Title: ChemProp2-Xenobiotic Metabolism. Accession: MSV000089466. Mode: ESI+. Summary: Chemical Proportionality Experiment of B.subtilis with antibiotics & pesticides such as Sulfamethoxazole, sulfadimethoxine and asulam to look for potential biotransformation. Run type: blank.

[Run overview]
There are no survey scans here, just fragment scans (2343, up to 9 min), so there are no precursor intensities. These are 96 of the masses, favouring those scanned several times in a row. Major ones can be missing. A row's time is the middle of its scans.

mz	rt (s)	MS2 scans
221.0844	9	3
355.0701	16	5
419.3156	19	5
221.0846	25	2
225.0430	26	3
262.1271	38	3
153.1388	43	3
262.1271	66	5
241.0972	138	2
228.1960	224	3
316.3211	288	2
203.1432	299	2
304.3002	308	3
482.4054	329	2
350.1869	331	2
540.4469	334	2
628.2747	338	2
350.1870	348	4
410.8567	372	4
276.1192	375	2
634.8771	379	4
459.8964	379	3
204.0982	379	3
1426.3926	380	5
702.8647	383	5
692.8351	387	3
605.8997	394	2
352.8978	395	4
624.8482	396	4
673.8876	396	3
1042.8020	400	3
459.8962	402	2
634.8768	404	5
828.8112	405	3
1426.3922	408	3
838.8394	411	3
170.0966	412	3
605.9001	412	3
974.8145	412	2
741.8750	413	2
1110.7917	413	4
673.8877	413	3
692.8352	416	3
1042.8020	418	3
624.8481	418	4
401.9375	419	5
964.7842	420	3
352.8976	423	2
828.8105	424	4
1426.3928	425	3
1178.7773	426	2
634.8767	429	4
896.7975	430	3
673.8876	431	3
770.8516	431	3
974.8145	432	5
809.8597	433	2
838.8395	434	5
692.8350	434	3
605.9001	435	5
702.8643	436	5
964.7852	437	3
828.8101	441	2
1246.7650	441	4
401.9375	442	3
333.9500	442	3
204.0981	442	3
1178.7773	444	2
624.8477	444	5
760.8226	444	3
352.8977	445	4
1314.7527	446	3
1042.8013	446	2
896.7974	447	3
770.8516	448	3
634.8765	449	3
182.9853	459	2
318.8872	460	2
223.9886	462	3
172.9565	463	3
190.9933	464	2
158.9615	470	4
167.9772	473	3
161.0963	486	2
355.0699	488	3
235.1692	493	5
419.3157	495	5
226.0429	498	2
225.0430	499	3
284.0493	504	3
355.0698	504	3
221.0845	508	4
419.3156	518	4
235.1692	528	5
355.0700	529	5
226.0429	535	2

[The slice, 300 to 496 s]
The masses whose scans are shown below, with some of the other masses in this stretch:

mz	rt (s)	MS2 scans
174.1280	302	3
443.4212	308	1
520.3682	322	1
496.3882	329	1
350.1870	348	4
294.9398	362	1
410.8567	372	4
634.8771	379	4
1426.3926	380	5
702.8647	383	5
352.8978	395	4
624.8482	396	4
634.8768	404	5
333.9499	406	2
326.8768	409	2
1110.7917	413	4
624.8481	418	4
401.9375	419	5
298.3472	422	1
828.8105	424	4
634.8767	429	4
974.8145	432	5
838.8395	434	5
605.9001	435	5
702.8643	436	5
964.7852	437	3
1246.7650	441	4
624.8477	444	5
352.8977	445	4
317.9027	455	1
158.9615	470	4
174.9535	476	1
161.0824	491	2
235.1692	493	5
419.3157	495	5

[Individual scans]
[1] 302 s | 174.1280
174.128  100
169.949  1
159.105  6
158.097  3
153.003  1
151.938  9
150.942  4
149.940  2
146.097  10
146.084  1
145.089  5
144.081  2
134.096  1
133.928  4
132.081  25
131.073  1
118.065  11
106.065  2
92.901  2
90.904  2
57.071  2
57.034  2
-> Likely 2,2,4-Trimethyl-1,2-dihydroquinoline, CC1=CC(C)(C)Nc2ccccc21 (C12H15N, [M+H]+). Confidence 0.80. Likely class: Quinolines and derivatives.
Fragment ions:
m/z 57.071 C4H9+
m/z 106.065 C7H8N+
m/z 118.065 C8H8N+
m/z 132.081 C9H10N+
m/z 134.096 C9H12N+
m/z 144.081 C10H10N+
m/z 145.089 C10H11N+•
m/z 146.097 C10H12N+
m/z 158.097 C11H12N+
m/z 159.105 C11H13N+•
m/z 174.128 precursor
Candidates for C12H15N [M+H]+, with the chance of each:
2,2,4-Trimethyl-1,2-dihydroquinoline, CC1=CC(C)(C)Nc2ccccc21 (0.80)
other (0.20)

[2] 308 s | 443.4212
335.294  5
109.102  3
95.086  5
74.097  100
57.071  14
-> Candidate ion formulas, none certain: C26H55N2O3+ 0.72. The first would be C26H54N2O3 as [M+H]+. Under C26H55N2O3+: assigned ions: 95.086 C7H11+, 74.097 C4H12N+, 57.071 C4H9+. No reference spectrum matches.

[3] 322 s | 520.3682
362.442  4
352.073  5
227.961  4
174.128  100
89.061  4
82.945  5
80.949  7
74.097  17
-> By mass alone: 174.128 C12H16N+, 74.097 C4H12N+. Candidate ion formulas, none certain: C36H46N3+ 0.09. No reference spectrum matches.

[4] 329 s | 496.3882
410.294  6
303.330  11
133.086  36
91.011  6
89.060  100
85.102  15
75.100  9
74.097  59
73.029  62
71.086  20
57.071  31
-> By mass alone: 133.086 C6H13O3+, 89.060 C4H9O2+, 85.102 C6H13+, 71.086 C5H11+. Formula: undetermined. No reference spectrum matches.

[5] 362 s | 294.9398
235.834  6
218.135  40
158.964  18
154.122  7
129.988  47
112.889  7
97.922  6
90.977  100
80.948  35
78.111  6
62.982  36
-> Likely salt cluster ion. Confidence 0.80.

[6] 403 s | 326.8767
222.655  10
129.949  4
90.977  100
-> Reads as salt cluster ion (C2H4O4Cl2F3Na3K+). This scan alone may not settle the call. Confidence 0.95.

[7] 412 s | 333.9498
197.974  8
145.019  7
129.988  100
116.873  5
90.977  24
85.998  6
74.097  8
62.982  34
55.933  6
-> Likely inorganic or metal-containing ion. Confidence 0.80.

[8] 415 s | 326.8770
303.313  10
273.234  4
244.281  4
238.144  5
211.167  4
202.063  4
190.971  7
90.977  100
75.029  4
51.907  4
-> Reads as salt cluster ion (C2H4O4Cl2F3Na3K+). This scan alone may not settle the call. Confidence 0.95.

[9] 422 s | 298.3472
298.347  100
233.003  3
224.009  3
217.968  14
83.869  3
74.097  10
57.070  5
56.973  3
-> Composition C20H44N+; not identified further.

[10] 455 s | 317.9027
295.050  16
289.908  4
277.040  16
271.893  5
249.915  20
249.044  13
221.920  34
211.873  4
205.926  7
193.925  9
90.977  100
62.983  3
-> Likely inorganic or metal-containing ion. Confidence 0.80.

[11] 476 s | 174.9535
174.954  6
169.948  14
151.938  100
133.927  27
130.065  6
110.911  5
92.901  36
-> Likely inorganic or metal-containing ion. Confidence 0.80.

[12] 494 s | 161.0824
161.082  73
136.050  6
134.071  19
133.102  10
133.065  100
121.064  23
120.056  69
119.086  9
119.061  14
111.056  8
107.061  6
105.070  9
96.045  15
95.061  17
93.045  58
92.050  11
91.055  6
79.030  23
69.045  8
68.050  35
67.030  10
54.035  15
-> Composition C8H9N4+; not identified further. Confidence 1.00.
Fragment ions:
m/z 54.035 C3H4N+
m/z 67.030 C3H3N2+
m/z 68.050 C4H6N+
m/z 69.045 C3H5N2+
m/z 79.030 C4H3N2+
m/z 92.050 C6H6N+
m/z 93.045 C5H5N2+
m/z 95.061 C5H7N2+
m/z 107.061 C6H7N2+
m/z 119.061 C7H7N2+
m/z 120.056 C6H6N3+
m/z 121.064 C6H7N3+•
m/z 161.082 precursor

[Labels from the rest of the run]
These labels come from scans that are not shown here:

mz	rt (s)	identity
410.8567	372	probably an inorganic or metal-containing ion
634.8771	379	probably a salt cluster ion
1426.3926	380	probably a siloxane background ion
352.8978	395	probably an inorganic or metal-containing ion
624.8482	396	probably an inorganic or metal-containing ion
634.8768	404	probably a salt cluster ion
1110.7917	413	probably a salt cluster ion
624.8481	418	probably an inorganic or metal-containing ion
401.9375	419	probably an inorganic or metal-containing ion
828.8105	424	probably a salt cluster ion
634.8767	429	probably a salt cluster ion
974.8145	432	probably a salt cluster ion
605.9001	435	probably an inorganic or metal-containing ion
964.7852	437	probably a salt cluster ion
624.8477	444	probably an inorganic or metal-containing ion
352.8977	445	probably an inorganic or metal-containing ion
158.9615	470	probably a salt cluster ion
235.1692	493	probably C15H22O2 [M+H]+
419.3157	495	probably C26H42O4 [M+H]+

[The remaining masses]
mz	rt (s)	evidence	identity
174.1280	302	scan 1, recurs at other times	likely 2,2,4-Trimethyl-1,2-dihydroquinoline, C12H15N [M+H]+, usually a lab contaminant (perhaps background, or a peak's tail)
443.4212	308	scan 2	not assigned
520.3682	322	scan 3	not assigned
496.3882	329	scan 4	not assigned
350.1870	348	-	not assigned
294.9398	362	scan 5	probably a salt cluster ion
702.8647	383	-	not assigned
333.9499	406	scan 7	probably an inorganic or metal-containing ion
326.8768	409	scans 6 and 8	probably a salt cluster ion
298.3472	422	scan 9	probably C20H44N+
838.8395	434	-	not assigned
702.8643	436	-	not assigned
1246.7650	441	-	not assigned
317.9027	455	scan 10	probably an inorganic or metal-containing ion
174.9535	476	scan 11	probably an inorganic or metal-containing ion
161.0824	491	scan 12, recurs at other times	C8H9N4+ (perhaps background, or a peak's tail)